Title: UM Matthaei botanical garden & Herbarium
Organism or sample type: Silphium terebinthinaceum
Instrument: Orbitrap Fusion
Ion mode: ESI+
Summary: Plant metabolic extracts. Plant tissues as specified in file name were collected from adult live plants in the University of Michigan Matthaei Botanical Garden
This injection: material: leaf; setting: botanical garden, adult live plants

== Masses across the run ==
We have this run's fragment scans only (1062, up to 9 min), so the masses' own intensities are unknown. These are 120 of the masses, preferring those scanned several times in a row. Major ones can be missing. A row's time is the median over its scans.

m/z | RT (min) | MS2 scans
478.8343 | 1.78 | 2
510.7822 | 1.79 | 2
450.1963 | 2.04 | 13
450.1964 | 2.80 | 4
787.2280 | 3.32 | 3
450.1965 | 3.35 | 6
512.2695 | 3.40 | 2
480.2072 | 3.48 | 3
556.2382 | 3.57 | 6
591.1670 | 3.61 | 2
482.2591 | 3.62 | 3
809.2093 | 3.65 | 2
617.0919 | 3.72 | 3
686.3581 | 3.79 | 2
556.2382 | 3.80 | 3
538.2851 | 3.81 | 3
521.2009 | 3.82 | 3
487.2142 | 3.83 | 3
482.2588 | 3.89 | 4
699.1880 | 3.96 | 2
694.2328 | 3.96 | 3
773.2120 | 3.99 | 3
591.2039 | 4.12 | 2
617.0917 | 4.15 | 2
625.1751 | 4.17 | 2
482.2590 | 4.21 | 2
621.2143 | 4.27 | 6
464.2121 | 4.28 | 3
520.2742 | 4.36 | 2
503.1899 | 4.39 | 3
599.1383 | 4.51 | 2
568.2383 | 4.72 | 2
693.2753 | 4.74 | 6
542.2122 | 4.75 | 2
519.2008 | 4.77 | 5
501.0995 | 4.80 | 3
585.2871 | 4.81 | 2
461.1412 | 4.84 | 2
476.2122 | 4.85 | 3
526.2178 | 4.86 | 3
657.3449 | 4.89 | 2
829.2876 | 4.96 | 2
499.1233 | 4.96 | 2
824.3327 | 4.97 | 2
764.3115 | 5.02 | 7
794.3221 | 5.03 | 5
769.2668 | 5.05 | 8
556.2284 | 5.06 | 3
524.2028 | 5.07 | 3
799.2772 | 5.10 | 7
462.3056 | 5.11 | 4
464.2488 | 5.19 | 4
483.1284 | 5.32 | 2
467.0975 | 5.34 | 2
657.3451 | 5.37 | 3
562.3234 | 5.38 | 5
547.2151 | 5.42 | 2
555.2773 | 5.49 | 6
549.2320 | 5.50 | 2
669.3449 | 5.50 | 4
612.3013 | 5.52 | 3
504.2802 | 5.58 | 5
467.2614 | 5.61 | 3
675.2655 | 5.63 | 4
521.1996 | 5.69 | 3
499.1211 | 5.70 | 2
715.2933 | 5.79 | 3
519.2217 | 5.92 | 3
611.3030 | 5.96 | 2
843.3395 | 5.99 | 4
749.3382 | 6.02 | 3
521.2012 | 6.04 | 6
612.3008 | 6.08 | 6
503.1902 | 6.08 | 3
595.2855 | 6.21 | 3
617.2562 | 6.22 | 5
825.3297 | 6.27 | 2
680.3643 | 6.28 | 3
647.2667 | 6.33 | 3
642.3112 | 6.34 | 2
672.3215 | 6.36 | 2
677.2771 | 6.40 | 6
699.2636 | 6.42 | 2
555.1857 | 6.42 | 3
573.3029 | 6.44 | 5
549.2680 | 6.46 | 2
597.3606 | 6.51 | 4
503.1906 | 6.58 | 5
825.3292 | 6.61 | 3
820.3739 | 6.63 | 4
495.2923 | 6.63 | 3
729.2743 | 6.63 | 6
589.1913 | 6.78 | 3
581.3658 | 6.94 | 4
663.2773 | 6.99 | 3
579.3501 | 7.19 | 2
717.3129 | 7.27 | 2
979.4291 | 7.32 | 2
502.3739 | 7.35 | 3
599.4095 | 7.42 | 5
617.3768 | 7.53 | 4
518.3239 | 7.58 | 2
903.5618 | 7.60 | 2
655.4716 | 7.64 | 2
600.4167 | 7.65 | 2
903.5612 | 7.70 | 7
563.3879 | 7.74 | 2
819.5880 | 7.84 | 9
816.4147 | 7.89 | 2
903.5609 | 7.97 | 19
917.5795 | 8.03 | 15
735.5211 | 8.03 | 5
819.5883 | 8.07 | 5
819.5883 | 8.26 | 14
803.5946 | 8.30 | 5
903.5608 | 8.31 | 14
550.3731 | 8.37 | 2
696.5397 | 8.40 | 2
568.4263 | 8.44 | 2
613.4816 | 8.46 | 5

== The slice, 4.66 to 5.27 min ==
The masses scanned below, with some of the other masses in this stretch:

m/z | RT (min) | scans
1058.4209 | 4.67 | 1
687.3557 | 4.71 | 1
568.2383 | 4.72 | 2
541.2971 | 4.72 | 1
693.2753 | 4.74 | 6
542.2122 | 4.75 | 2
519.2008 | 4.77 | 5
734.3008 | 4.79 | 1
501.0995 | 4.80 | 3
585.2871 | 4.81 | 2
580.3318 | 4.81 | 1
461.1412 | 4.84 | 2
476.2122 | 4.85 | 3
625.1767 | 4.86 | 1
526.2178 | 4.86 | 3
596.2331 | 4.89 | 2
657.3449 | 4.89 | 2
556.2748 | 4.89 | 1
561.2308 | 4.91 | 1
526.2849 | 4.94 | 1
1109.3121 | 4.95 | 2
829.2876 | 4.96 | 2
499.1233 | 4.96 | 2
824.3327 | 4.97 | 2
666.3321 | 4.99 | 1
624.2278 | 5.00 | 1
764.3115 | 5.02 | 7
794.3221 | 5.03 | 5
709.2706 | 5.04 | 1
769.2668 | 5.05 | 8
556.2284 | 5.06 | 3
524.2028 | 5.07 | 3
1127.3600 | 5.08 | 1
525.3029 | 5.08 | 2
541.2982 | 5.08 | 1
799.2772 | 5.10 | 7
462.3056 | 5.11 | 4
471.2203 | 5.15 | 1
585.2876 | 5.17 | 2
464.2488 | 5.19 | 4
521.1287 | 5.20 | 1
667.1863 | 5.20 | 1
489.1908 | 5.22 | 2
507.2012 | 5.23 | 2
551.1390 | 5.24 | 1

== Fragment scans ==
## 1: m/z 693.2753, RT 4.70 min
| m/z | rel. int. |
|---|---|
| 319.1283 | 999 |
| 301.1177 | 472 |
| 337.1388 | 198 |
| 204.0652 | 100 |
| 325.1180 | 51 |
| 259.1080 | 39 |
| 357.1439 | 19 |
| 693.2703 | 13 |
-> Ion formula probably C35H41N4O11+.
Annotated peaks: 204.0652: C11H10NO3+; 301.1177: C16H17N2O4+; 319.1283: C16H19N2O5+; 325.1180: C18H17N2O4+; 337.1388: C16H21N2O6+; 693.2703: C35H41N4O11+ precursor

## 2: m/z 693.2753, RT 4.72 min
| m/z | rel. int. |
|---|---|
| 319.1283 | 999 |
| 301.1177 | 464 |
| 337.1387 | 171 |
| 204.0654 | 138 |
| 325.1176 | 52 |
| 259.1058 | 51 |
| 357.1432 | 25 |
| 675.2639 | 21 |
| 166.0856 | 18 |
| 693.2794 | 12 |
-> Ion formula probably C35H41N4O11+.
Annotated peaks: 204.0654: C11H10NO3+; 301.1177: C16H17N2O4+; 319.1283: C16H19N2O5+; 325.1176: C18H17N2O4+; 337.1387: C16H21N2O6+; 693.2794: C35H41N4O11+ precursor

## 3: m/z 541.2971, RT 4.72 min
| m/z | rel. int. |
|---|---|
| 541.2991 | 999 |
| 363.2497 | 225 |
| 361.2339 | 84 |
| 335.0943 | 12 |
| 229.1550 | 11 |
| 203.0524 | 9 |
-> Ion C26H46NaO10+, likely [M+Na]+ of C26H46O10; structure open.
Annotated peaks: 335.0943: C11H20NaO10+; 361.2339: C20H34NaO4+; 363.2497: C20H36NaO4+; 541.2991: C26H46NaO10+ precursor

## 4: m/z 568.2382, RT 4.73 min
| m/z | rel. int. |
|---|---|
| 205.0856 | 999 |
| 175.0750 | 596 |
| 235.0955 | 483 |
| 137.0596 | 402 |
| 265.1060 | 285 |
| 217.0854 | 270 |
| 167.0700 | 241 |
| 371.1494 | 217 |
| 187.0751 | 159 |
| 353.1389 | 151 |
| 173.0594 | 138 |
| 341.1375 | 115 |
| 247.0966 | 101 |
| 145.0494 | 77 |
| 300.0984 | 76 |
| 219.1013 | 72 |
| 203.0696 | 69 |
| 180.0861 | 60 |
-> [M+NH4]+ of C27H34O12; a weak lead is Isoeucommin A, COc1cc(C2OCC3C(c4cc(OC)c(O)c(OC)c4)OCC23)ccc1OC1OC(CO)C(O)C(O)C1O or something close to it.
Annotated peaks: 137.0596: C8H9O2+; 145.0494: C6H9O4+; 167.0700: C9H11O3+; 173.0594: C11H9O2+; 175.0750: C11H11O2+; 180.0861: C6H14NO5+; 187.0751: C12H11O2+; 203.0696: C12H11O3+; 205.0856: C12H13O3+; 217.0854: C13H13O3+; 219.1013: C13H15O3+; 235.0955: C13H15O4+; 247.0966: C14H15O4+; 265.1060: C14H17O5+; 341.1375: C20H21O5+; 371.1494: C21H23O6+
Chance of each structure for C27H34O12 [M+NH4]+: Isoeucommin A, COc1cc(C2OCC3C(c4cc(OC)c(O)c(OC)c4)OCC23)ccc1OC1OC(CO)C(O)C(O)C1O 0.26; Eucommin A, COc1cc(C2OCC3C(c4cc(OC)c(OC5OC(CO)C(O)C(O)C5O)c(OC)c4)OCC23)ccc1O 0.11; not listed 0.63

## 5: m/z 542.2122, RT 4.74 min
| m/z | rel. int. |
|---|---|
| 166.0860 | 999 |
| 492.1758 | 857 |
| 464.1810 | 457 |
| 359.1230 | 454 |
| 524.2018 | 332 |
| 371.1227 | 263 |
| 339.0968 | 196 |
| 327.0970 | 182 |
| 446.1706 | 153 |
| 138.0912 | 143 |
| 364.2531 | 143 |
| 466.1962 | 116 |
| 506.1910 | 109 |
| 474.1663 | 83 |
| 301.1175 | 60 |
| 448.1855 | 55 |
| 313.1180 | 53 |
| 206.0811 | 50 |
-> Ion C27H32N3O9+, likely [M+H]+ of C27H31N3O9; structure open.
Annotated peaks: 138.0912: C8H12NO+; 166.0860: C9H12NO2+; 206.0811: C11H12NO3+; 301.1175: C16H17N2O4+; 313.1180: C17H17N2O4+; 327.0970: C17H15N2O5+; 339.0968: C18H15N2O5+; 359.1230: C18H19N2O6+; 371.1227: C19H19N2O6+; 446.1706: C25H24N3O5+; 448.1855: C25H26N3O5+ (C2H6O4 lost); 464.1810: C25H26N3O6+ (C2H6O3 lost); 466.1962: C25H28N3O6+ (C2H4O3 lost); 474.1663: C26H24N3O6+; 492.1758: C26H26N3O7+; 506.1910: C27H28N3O7+ (2 H2O lost); 524.2018: C27H30N3O8+ (H2O lost)

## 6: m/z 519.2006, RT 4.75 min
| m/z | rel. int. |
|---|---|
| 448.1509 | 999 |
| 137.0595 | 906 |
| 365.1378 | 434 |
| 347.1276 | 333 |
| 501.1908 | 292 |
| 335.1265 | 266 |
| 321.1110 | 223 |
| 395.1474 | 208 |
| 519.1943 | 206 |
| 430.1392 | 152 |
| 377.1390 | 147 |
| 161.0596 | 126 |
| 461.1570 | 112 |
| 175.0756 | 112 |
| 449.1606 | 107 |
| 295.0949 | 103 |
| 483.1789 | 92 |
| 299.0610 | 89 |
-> The ion is C30H31O8+.
Annotated peaks: 137.0595: C8H9O2+; 161.0596: C10H9O2+; 175.0756: C11H11O2+; 347.1276: C22H19O4+; 365.1378: C22H21O5+; 377.1390: C23H21O5+; 448.1509: C26H24O7+•; 483.1789: C30H27O6+ (2 H2O lost); 501.1908: C30H29O7+ (H2O lost)

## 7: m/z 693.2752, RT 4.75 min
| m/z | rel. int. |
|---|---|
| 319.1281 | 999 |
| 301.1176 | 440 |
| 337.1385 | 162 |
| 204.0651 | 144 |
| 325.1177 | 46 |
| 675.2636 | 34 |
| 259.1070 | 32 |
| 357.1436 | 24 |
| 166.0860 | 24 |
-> Ion C35H41N4O11+, likely [M+H]+ of C35H40N4O11; structure open.
Annotated peaks: 204.0651: C11H10NO3+; 301.1176: C16H17N2O4+; 319.1281: C16H19N2O5+; 325.1177: C18H17N2O4+; 337.1385: C16H21N2O6+
Chance of each structure for C35H40N4O11 [M+H]+: COC(=O)C1C(=O)c2c([nH]c(Cc3[nH]c(C=O)c(C)c3CCO)c2C)C1c1[nH]c(C=C2NC(=O)C(C(O)CO)=C2CO)c(C)c1CCC(=O)O (in silico) 0.11; not listed 0.89

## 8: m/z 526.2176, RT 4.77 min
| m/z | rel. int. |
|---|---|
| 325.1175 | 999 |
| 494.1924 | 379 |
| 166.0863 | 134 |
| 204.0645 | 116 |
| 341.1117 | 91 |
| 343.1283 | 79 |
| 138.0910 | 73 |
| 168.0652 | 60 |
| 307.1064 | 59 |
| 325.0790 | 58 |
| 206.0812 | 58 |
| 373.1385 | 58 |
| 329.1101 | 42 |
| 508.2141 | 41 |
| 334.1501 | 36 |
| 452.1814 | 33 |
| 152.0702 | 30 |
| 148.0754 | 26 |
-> Ion C27H32N3O8+, likely [M+H]+ of C27H31N3O8; structure open.
Annotated peaks: 138.0910: C8H12NO+; 166.0863: C9H12NO2+; 168.0652: C8H10NO3+; 204.0645: C11H10NO3+; 206.0812: C11H12NO3+; 325.1175: C18H17N2O4+; 343.1283: C18H19N2O5+; 373.1385: C19H21N2O6+; 494.1924: C26H28N3O7+ (CH4O lost)

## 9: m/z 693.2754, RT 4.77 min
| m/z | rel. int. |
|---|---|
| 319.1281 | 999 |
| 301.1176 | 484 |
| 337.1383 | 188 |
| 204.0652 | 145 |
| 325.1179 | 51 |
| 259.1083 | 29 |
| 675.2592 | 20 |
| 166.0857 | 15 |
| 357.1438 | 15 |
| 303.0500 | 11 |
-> Ion formula probably C35H41N4O11+.
Annotated peaks: 204.0652: C11H10NO3+; 301.1176: C16H17N2O4+; 319.1281: C16H19N2O5+; 325.1179: C18H17N2O4+; 337.1383: C16H21N2O6+

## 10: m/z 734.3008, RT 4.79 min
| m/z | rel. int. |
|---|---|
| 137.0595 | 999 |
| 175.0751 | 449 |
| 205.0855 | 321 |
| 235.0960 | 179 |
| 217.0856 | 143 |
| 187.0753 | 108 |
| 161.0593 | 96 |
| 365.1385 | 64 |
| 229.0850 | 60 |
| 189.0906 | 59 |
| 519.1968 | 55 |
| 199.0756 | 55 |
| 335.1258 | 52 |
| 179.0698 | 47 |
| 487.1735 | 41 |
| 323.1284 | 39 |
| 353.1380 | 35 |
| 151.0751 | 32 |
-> Ion C36H48NO15+, likely [M+NH4]+ of C36H44O15; structure open.
Annotated peaks: 137.0595: C8H9O2+; 161.0593: C10H9O2+; 175.0751: C11H11O2+; 179.0698: C10H11O3+; 187.0753: C12H11O2+; 189.0906: C12H13O2+; 199.0756: C13H11O2+; 205.0855: C12H13O3+; 217.0856: C13H13O3+; 229.0850: C14H13O3+; 235.0960: C13H15O4+; 365.1385: C22H21O5+

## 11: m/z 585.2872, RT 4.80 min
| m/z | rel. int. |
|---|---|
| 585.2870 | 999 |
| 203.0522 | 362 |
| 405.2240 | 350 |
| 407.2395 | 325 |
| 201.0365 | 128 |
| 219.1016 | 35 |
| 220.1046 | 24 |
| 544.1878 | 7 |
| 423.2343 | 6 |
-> Ion C27H46NaO12+, likely [M+Na]+ of C27H46O12; structure open.
Annotated peaks: 201.0365: C6H10NaO6+; 203.0522: C6H12NaO6+; 219.1016: C13H15O3+; 405.2240: C21H34NaO6+; 407.2395: C21H36NaO6+; 585.2870: C27H46NaO12+ precursor

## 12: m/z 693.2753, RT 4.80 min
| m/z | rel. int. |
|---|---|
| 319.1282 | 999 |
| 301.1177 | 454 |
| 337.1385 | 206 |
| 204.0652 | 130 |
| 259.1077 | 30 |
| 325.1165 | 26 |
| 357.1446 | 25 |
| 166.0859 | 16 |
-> Ion formula probably C35H41N4O11+.
Annotated peaks: 204.0652: C11H10NO3+; 301.1177: C16H17N2O4+; 319.1282: C16H19N2O5+; 337.1385: C16H21N2O6+

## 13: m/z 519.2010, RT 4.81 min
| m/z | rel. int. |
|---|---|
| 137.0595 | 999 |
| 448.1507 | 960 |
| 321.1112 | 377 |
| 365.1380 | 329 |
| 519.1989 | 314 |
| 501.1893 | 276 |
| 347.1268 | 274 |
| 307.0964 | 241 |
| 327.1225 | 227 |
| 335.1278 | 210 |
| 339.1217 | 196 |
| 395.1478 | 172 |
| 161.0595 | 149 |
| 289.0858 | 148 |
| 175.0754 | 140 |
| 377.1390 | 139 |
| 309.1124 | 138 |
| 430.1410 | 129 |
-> The ion is C30H31O8+.
Annotated peaks: 137.0595: C8H9O2+; 161.0595: C10H9O2+; 175.0754: C11H11O2+; 289.0858: C19H13O3+; 307.0964: C19H15O4+; 309.1124: C19H17O4+; 321.1112: C20H17O4+; 327.1225: C19H19O5+; 335.1278: C21H19O4+; 339.1217: C20H19O5+; 347.1268: C22H19O4+; 365.1380: C22H21O5+; 377.1390: C23H21O5+; 395.1478: C23H23O6+; 430.1410: C26H22O6+•; 448.1507: C26H24O7+•; 501.1893: C30H29O7+ (H2O lost); 519.1989: C30H31O8+ precursor

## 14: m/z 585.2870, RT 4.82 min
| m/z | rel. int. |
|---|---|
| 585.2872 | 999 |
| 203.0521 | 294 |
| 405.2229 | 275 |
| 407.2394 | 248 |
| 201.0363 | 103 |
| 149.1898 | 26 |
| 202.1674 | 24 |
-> Ion C27H46NaO12+, likely [M+Na]+ of C27H46O12; structure open. Likely class: Prenol lipids.
Annotated peaks: 201.0363: C6H10NaO6+; 203.0521: C6H12NaO6+; 407.2394: C21H36NaO6+; 585.2872: C27H46NaO12+ precursor

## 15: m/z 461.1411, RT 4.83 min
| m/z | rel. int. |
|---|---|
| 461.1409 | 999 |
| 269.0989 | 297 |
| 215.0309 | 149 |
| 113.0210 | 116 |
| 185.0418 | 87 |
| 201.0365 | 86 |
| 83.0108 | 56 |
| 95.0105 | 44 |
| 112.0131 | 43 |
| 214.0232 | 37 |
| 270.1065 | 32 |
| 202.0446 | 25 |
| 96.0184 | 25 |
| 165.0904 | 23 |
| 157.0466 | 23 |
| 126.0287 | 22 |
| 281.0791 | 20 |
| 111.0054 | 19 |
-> Ion C21H26NaO10+, likely [M+Na]+ of C21H26O10; structure open.
Annotated peaks: 83.0108: C2H4NaO2+; 95.0105: C3H4NaO2+; 111.0054: C3H4NaO3+; 113.0210: C3H6NaO3+; 157.0466: C5H10NaO4+; 165.0904: C10H13O2+; 185.0418: C6H10NaO5+; 201.0365: C6H10NaO6+; 214.0232: C10H7NaO4+•; 215.0309: C10H8NaO4+; 269.0989: C11H18NaO6+; 281.0791: C15H14NaO4+; 461.1409: C21H26NaO10+ precursor

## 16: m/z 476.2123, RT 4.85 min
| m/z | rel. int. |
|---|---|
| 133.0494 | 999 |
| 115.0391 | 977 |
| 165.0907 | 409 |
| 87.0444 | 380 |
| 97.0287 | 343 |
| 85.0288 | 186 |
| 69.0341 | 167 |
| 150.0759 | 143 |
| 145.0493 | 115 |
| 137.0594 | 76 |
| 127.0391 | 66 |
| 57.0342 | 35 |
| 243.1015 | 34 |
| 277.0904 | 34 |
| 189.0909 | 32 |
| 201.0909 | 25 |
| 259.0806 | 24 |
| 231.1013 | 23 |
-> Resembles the [M+NH4]+ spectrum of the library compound (CC(C)=CCc1cc(OC2OC(COC3OCC(O)(CO)C3O)C(O)C(O)C2O)ccc1O, m/z 490.2283); the precursor differs by -CH2. That gives C21H30O11 ([M+NH4]+). Suggests one CH2 fewer (demethylated form or lower homolog). The formula is firmer than the structure.
Annotated peaks: 57.0342: C3H5O+; 69.0341: C4H5O+; 85.0288: C4H5O2+; 87.0444: C4H7O2+; 97.0287: C5H5O2+; 115.0391: C5H7O3+; 127.0391: C6H7O3+; 133.0494: C5H9O4+; 145.0493: C6H9O4+; 150.0759: C5H12NO4+; 165.0907: C10H13O2+; 189.0909: C12H13O2+; 231.1013: C14H15O3+; 243.1015: C15H15O3+; 259.0806: C11H15O7+

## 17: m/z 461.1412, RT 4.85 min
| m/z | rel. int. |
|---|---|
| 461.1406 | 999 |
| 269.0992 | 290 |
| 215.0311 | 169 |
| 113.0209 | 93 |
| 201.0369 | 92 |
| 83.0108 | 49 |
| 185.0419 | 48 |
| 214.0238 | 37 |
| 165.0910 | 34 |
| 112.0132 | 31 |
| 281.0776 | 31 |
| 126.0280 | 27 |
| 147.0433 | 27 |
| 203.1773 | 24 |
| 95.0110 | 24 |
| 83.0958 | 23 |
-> Ion C21H26NaO10+, likely [M+Na]+ of C21H26O10; structure open.
Annotated peaks: 83.0108: C2H4NaO2+; 95.0110: C3H4NaO2+; 113.0209: C3H6NaO3+; 147.0433: C9H7O2+; 165.0910: C10H13O2+; 185.0419: C6H10NaO5+; 201.0369: C6H10NaO6+; 214.0238: C10H7NaO4+•; 215.0311: C10H8NaO4+; 269.0992: C11H18NaO6+; 281.0776: C15H14NaO4+; 461.1406: C21H26NaO10+ precursor

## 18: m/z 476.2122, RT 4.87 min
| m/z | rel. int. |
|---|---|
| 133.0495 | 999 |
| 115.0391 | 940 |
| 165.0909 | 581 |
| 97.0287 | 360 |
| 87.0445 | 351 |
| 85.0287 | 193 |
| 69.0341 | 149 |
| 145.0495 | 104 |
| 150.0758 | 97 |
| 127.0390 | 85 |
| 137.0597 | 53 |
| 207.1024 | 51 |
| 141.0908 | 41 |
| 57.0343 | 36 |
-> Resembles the [M+NH4]+ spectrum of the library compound (CC(C)=CCc1cc(OC2OC(COC3OCC(O)(CO)C3O)C(O)C(O)C2O)ccc1O, m/z 490.2283); the precursor differs by -CH2. That gives C21H30O11 ([M+NH4]+). The scaffold is a hypothesis.
Annotated peaks: 57.0343: C3H5O+; 69.0341: C4H5O+; 85.0287: C4H5O2+; 87.0445: C4H7O2+; 97.0287: C5H5O2+; 115.0391: C5H7O3+; 127.0390: C6H7O3+; 133.0495: C5H9O4+; 145.0495: C6H9O4+; 150.0758: C5H12NO4+; 165.0909: C10H13O2+; 207.1024: C12H15O3+

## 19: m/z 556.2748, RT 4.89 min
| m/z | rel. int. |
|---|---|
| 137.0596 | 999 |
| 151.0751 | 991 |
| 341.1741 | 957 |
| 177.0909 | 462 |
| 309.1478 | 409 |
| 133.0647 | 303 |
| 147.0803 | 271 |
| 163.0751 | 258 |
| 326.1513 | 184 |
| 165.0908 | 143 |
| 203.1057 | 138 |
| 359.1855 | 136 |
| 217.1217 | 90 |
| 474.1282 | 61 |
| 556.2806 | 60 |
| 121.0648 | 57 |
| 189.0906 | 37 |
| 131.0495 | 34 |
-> Ion C27H42NO11+, likely [M+NH4]+ of C27H38O11; structure open.
Annotated peaks: 121.0648: C8H9O+; 133.0647: C9H9O+; 137.0596: C8H9O2+; 147.0803: C10H11O+; 151.0751: C9H11O2+; 163.0751: C10H11O2+; 165.0908: C10H13O2+; 177.0909: C11H13O2+; 203.1057: C13H15O2+; 217.1217: C14H17O2+; 359.1855: C21H27O5+; 556.2806: C27H42NO11+ precursor

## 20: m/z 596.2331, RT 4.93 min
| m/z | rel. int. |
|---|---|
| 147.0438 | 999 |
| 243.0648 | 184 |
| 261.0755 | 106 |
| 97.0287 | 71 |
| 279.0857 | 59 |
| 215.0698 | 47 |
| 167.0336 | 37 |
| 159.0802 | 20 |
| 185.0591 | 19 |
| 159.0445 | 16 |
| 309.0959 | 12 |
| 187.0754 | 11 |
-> Ion C28H38NO13+, likely [M+NH4]+ of C28H34O13; structure open.
Annotated peaks: 97.0287: C5H5O2+; 147.0438: C9H7O2+; 215.0698: C13H11O3+; 243.0648: C14H11O4+; 261.0755: C14H13O5+; 279.0857: C14H15O6+

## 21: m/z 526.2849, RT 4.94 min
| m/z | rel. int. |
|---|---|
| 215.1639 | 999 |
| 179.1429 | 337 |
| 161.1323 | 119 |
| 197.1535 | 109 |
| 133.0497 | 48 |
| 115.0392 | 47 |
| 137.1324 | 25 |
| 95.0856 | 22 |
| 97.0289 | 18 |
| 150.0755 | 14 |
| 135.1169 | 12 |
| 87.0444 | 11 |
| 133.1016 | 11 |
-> Ion C23H44NO12+, likely [M+NH4]+ of C23H40O12; structure open.
Annotated peaks: 115.0392: C5H7O3+; 133.0497: C5H9O4+; 161.1323: C12H17+; 179.1429: C12H19O+; 197.1535: C12H21O2+; 215.1639: C12H23O3+

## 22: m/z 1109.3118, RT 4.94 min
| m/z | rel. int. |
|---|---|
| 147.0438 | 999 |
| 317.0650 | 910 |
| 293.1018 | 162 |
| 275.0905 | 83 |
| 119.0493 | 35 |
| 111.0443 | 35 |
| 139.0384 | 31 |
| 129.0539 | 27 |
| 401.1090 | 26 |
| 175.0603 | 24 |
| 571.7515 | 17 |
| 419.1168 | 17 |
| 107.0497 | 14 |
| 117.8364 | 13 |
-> Ion formula probably C53H57O26+.
Annotated peaks: 147.0438: C9H7O2+; 275.0905: C15H15O5+; 293.1018: C15H17O6+; 317.0650: C16H13O7+

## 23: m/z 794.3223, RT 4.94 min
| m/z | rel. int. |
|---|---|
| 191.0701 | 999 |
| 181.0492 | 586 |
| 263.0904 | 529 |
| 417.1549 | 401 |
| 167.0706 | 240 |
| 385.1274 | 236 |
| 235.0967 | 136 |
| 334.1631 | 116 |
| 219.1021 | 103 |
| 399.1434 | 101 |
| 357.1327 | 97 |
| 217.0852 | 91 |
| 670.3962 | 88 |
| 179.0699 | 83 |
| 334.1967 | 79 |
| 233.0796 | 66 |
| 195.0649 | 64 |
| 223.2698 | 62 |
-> Ion C38H52NO17+, likely [M+NH4]+ of C38H48O17; structure open. Likely class: Lignan glycosides.
Annotated peaks: 167.0706: C9H11O3+; 179.0699: C10H11O3+; 181.0492: C9H9O4+; 191.0701: C11H11O3+; 195.0649: C10H11O4+; 217.0852: C13H13O3+; 219.1021: C13H15O3+; 235.0967: C13H15O4+; 263.0904: C14H15O5+; 357.1327: C20H21O6+; 385.1274: C21H21O7+; 399.1434: C22H23O7+; 417.1549: C22H25O8+

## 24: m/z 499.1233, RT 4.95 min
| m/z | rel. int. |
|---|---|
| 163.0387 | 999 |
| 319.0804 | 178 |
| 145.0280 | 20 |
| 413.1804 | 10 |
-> Isochlorogenic acid A, O=C(C=Cc1ccc(O)c(O)c1)OC1CC(O)(C(=O)O)CC(OC(=O)C=Cc2ccc(O)c(O)c2)C1O or a close isomer (C25H24O12, [M+H-H2O]+).
Annotated peaks: 163.0387: C9H7O3+; 319.0804: C16H15O7+
Chance of each structure: Isochlorogenic acid A, O=C(C=Cc1ccc(O)c(O)c1)OC1CC(O)(C(=O)O)CC(OC(=O)C=Cc2ccc(O)c(O)c2)C1O as [M+H-H2O]+ 0.40; 3,4-di-O-caffeoylquinic acid, O=C(C=Cc1ccc(O)c(O)c1)OC1CC(O)(C(=O)O)CC(O)C1OC(=O)C=Cc1ccc(O)c(O)c1 as [M+H-H2O]+ 0.06; Cynarin, O=C(C=Cc1ccc(O)c(O)c1)OC1CC(OC(=O)C=Cc2ccc(O)c(O)c2)(C(=O)O)CC(O)C1O as [M+H-H2O]+ 0.06; 3,4-Dicaffeoyl-1,5-quinolactone, O=C(C=Cc1ccc(O)c(O)c1)OC1CC2(O)CC(OC2=O)C1OC(=O)C=Cc1ccc(O)c(O)c1 as [M+H]+ 0.05; not listed 0.43

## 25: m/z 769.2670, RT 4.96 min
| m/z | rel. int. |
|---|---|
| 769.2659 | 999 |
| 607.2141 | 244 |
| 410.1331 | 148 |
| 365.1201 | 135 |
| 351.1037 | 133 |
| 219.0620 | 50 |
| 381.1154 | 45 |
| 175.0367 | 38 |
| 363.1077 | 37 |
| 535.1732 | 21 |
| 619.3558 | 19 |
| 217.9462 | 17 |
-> Ion C37H46NaO16+, likely [M+Na]+ of C37H46O16; structure open.
Annotated peaks: 175.0367: C8H8NaO3+; 219.0620: C10H12NaO4+; 363.1077: C18H19O8+; 365.1201: C16H22NaO8+; 381.1154: C16H22NaO9+; 410.1331: C21H23NaO7+•; 607.2141: C31H36NaO11+; 769.2659: C37H46NaO16+ precursor
Chance of each structure for C37H46O16 [M+Na]+: COc1cc(C2OCC3C(c4cc(OC)c(OC(CO)C(O)c5ccc(OC6OC(CO)C(O)C(O)C6O)c(OC)c5)c(OC)c4)OCC23)ccc1O (in silico) 0.14; COc1cc(C2OC(c3cc(OC)c(OC(CO)C(O)c4ccc(OC5OC(CO)C(O)C(O)C5O)c(OC)c4)c(OC)c3)C3COCC23)ccc1O 0.04; not listed 0.82

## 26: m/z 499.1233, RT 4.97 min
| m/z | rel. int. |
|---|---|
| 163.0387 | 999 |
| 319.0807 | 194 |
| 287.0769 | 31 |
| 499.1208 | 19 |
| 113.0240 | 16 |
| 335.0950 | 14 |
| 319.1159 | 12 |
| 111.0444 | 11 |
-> Isochlorogenic acid A, O=C(C=Cc1ccc(O)c(O)c1)OC1CC(O)(C(=O)O)CC(OC(=O)C=Cc2ccc(O)c(O)c2)C1O or a close isomer (C25H24O12, [M+H-H2O]+).
Annotated peaks: 163.0387: C9H7O3+; 319.0807: C16H15O7+; 499.1208: C25H23O11+ precursor
Chance of each structure: Isochlorogenic acid A, O=C(C=Cc1ccc(O)c(O)c1)OC1CC(O)(C(=O)O)CC(OC(=O)C=Cc2ccc(O)c(O)c2)C1O as [M+H-H2O]+ 0.39; 3,4-di-O-caffeoylquinic acid, O=C(C=Cc1ccc(O)c(O)c1)OC1CC(O)(C(=O)O)CC(O)C1OC(=O)C=Cc1ccc(O)c(O)c1 as [M+H-H2O]+ 0.06; Cynarin, O=C(C=Cc1ccc(O)c(O)c1)OC1CC(OC(=O)C=Cc2ccc(O)c(O)c2)(C(=O)O)CC(O)C1O as [M+H-H2O]+ 0.06; 3,4-Dicaffeoyl-1,5-quinolactone, O=C(C=Cc1ccc(O)c(O)c1)OC1CC2(O)CC(OC2=O)C1OC(=O)C=Cc1ccc(O)c(O)c1 as [M+H]+ 0.05; not listed 0.44

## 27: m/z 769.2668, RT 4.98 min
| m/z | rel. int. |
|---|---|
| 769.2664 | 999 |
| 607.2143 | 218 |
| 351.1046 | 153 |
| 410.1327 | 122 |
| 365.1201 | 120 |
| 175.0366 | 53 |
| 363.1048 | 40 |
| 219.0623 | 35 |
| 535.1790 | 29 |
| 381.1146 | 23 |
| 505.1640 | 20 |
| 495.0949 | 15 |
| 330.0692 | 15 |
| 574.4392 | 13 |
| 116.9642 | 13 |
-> Ion C37H46NaO16+, likely [M+Na]+ of C37H46O16; structure open.
Annotated peaks: 175.0366: C8H8NaO3+; 219.0623: C10H12NaO4+; 351.1046: C15H20NaO8+; 363.1048: C16H20NaO8+; 365.1201: C16H22NaO8+; 381.1146: C16H22NaO9+; 410.1327: C21H23NaO7+•; 495.0949: C16H24NaO16+; 535.1790: C24H32NaO12+; 607.2143: C31H36NaO11+; 769.2664: C37H46NaO16+ precursor
Chance of each structure for C37H46O16 [M+Na]+: COc1cc(C2OCC3C(c4cc(OC)c(OC(CO)C(O)c5ccc(OC6OC(CO)C(O)C(O)C6O)c(OC)c5)c(OC)c4)OCC23)ccc1O (in silico) 0.14; COc1cc(C2OC(c3cc(OC)c(OC(CO)C(O)c4ccc(OC5OC(CO)C(O)C(O)C5O)c(OC)c4)c(OC)c3)C3COCC23)ccc1O 0.04; not listed 0.82

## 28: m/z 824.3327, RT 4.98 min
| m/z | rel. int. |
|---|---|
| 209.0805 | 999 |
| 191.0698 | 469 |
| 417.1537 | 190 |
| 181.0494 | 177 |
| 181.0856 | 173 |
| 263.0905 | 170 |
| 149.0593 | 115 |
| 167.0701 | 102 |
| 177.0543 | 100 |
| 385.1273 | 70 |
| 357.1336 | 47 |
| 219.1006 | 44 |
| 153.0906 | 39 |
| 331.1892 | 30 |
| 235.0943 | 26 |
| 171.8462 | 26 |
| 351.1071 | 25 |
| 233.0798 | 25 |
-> Ion C39H54NO18+, likely [M+NH4]+ of C39H50O18; structure open.
Annotated peaks: 149.0593: C9H9O2+; 167.0701: C9H11O3+; 177.0543: C10H9O3+; 181.0494: C9H9O4+; 181.0856: C10H13O3+; 191.0698: C11H11O3+; 209.0805: C11H13O4+; 219.1006: C13H15O3+; 263.0905: C14H15O5+; 357.1336: C20H21O6+; 385.1273: C21H21O7+; 417.1537: C22H25O8+
Chance of each structure for C39H50O18 [M+NH4]+: COc1cc(C2OCC3C(c4cc(OC)c(OC(CO)C(O)c5cc(OC)c(OC6OC(CO)C(O)C(O)C6O)c(OC)c5)c(OC)c4)OCC23)cc(OC)c1O 0.09; COc1cc(C(O)C(CO)Oc2c(OC)cc(C3OCC4C(c5cc(OC)c(OC6OC(CO)C(O)C(O)C6O)c(OC)c5)OCC34)cc2OC)cc(OC)c1O 0.07; not listed 0.84

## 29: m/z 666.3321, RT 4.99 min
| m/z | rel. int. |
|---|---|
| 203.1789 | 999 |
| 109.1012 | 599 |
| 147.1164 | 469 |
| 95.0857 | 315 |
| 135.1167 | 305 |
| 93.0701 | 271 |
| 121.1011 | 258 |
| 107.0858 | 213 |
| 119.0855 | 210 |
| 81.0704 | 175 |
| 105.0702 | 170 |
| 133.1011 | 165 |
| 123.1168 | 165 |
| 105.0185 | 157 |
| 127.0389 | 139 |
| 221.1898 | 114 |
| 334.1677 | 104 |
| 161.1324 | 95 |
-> Ion C30H52NO15+, likely [M+NH4]+ of C30H48O15; structure open.
Annotated peaks: 81.0704: C6H9+; 93.0701: C7H9+; 95.0857: C7H11+; 105.0185: C3H5O4+; 105.0702: C8H9+; 107.0858: C8H11+; 109.1012: C8H13+; 119.0855: C9H11+; 121.1011: C9H13+; 123.1168: C9H15+; 127.0389: C6H7O3+; 133.1011: C10H13+; 135.1167: C10H15+; 147.1164: C11H15+; 161.1324: C12H17+; 203.1789: C15H23+; 221.1898: C15H25O+

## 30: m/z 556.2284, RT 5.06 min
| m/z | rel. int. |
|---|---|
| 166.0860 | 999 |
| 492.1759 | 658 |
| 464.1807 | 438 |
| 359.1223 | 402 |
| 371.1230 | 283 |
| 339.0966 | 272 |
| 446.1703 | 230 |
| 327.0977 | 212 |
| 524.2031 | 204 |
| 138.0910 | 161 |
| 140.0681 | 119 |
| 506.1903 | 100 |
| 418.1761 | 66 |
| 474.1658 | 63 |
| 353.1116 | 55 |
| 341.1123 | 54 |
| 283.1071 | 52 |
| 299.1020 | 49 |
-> Ion C28H34N3O9+, likely [M+H]+ of C28H33N3O9; structure open.
Annotated peaks: 138.0910: C8H12NO+; 166.0860: C9H12NO2+; 283.1071: C16H15N2O3+; 299.1020: C16H15N2O4+; 327.0977: C17H15N2O5+; 339.0966: C18H15N2O5+; 341.1123: C18H17N2O5+; 371.1230: C19H19N2O6+; 418.1761: C24H24N3O4+; 446.1703: C25H24N3O5+; 464.1807: C25H26N3O6+ (C3H8O3 lost); 474.1658: C26H24N3O6+; 492.1759: C26H26N3O7+; 524.2031: C27H30N3O8+ (CH4O lost)

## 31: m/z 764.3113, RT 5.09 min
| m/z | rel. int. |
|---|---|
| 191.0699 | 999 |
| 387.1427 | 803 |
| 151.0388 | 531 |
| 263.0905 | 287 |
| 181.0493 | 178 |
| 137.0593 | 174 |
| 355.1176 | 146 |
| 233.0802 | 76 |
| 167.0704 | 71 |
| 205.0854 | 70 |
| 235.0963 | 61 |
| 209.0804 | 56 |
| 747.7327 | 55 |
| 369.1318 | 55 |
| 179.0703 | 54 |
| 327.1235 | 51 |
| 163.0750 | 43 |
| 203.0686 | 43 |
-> Comes out with scan 25, and together they fit one molecule, C37H46O16, as [M+Na]+ there and [M+NH4]+ here. [M+NH4]+ of C37H46O16; a weak lead is COc1cc(C2OC(c3cc(OC)c(OC(CO)C(O)c4ccc(OC5OC(CO)C(O)C(O)C5O)c(OC)c4)c(OC)c3)C3COCC23)ccc1O or something close to it.
Annotated peaks: 137.0593: C8H9O2+; 151.0388: C8H7O3+; 163.0750: C10H11O2+; 167.0704: C9H11O3+; 179.0703: C10H11O3+; 181.0493: C9H9O4+; 191.0699: C11H11O3+; 205.0854: C12H13O3+; 209.0804: C11H13O4+; 233.0802: C13H13O4+; 235.0963: C13H15O4+; 263.0905: C14H15O5+; 327.1235: C19H19O5+; 355.1176: C20H19O6+; 387.1427: C21H23O7+

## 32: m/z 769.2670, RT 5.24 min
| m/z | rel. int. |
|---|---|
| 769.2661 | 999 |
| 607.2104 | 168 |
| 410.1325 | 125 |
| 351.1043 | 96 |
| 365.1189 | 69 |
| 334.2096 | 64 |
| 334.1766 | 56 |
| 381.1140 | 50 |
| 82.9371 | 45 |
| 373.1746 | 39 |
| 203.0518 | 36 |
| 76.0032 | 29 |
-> Appears at about the same time as scan 31, and together they fit one molecule, C37H46O16, as [M+NH4]+ there and [M+Na]+ here. That would make the ion C37H46NaO16+.

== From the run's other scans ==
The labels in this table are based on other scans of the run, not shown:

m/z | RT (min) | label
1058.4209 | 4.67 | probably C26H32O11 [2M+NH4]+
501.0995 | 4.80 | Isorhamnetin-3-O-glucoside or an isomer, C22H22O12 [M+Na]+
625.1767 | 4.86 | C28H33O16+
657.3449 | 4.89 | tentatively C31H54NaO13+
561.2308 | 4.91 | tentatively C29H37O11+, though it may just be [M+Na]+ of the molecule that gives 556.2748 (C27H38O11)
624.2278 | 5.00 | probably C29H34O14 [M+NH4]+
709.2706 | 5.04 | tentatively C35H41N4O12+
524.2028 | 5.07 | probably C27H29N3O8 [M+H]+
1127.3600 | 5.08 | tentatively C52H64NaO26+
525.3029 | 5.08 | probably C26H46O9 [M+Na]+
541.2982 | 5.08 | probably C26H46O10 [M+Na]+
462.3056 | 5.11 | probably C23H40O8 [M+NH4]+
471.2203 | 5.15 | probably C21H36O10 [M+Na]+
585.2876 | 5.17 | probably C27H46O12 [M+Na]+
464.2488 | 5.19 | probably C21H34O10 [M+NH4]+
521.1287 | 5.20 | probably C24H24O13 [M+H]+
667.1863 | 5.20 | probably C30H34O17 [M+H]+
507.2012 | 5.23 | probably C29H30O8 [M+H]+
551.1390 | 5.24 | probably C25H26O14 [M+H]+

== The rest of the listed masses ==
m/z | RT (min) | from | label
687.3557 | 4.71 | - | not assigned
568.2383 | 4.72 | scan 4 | tentatively Isoeucommin A or an isomer, C27H34O12 [M+NH4]+
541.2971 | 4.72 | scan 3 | probably C26H46O10 [M+Na]+
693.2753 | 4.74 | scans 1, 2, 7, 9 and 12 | probably C35H40N4O11 [M+H]+
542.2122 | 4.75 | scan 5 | probably C27H31N3O9 [M+H]+
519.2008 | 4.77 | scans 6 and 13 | C30H31O8+
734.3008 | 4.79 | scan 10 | probably C36H44O15 [M+NH4]+
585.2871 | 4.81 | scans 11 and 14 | probably C27H46O12 [M+Na]+
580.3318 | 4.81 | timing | probably [M+NH4]+ of the molecule that gives 585.2871 (C27H46O12)
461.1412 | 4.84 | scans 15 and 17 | probably C21H26O10 [M+Na]+
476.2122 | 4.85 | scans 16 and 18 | probably C21H30O11 [M+NH4]+
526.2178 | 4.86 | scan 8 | probably C27H31N3O8 [M+H]+
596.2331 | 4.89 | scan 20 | probably C28H34O13 [M+NH4]+
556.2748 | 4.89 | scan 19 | probably C27H38O11 [M+NH4]+
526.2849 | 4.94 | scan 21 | probably C23H40O12 [M+NH4]+
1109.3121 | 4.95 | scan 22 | tentatively C53H57O26+
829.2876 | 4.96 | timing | probably [M+Na]+ of the molecule that gives 824.3327 (C39H50O18)
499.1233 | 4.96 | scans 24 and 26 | Isochlorogenic acid A or an isomer, C25H24O12 [M+H-H2O]+
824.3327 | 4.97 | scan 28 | probably C39H50O18 [M+NH4]+
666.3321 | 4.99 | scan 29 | probably C30H48O15 [M+NH4]+
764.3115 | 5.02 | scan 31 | tentatively COc1cc(C2OC(c3cc(OC)c(OC(CO)C(O)c4ccc(OC5OC(CO)C(O)C(O)C5O)c(OC)c4)c(OC)c3)C3COCC23)ccc1O or an isomer, C37H46O16 [M+NH4]+
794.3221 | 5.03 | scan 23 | probably C38H48O17 [M+NH4]+
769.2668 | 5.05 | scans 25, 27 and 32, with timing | probably [M+Na]+ of the molecule that gives 764.3115 (C37H46O16)
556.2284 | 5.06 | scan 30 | probably C28H33N3O9 [M+H]+
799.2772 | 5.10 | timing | probably [M+Na]+ of the molecule that gives 794.3221 (C38H48O17)
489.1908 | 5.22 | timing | probably [M+H-H2O]+ of the molecule that gives 507.2012 (C29H30O8)

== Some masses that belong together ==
- At 4.81 min, 2 masses probably come from one molecule, C27H46O12: 585.2871 [M+Na]+ and 580.3318 [M+NH4]+.
- At 4.97 min, 2 masses probably come from one molecule, C39H50O18: 824.3327 [M+NH4]+ and 829.2876 [M+Na]+.
- At 5.02 min, 2 masses probably come from one molecule, tentatively COc1cc(C2OC(c3cc(OC)c(OC(CO)C(O)c4ccc(OC5OC(CO)C(O)C(O)C5O)c(OC)c4)c(OC)c3)C3COCC23)ccc1O or an isomer (C37H46O16): 764.3115 [M+NH4]+ and 769.2668 [M+Na]+.
- At 5.03 min, 2 masses probably come from one molecule, C38H48O17: 794.3221 [M+NH4]+ and 799.2772 [M+Na]+.
- At 5.23 min, 2 masses probably come from one molecule, C29H30O8: 507.2012 [M+H]+ and 489.1908 [M+H-H2O]+.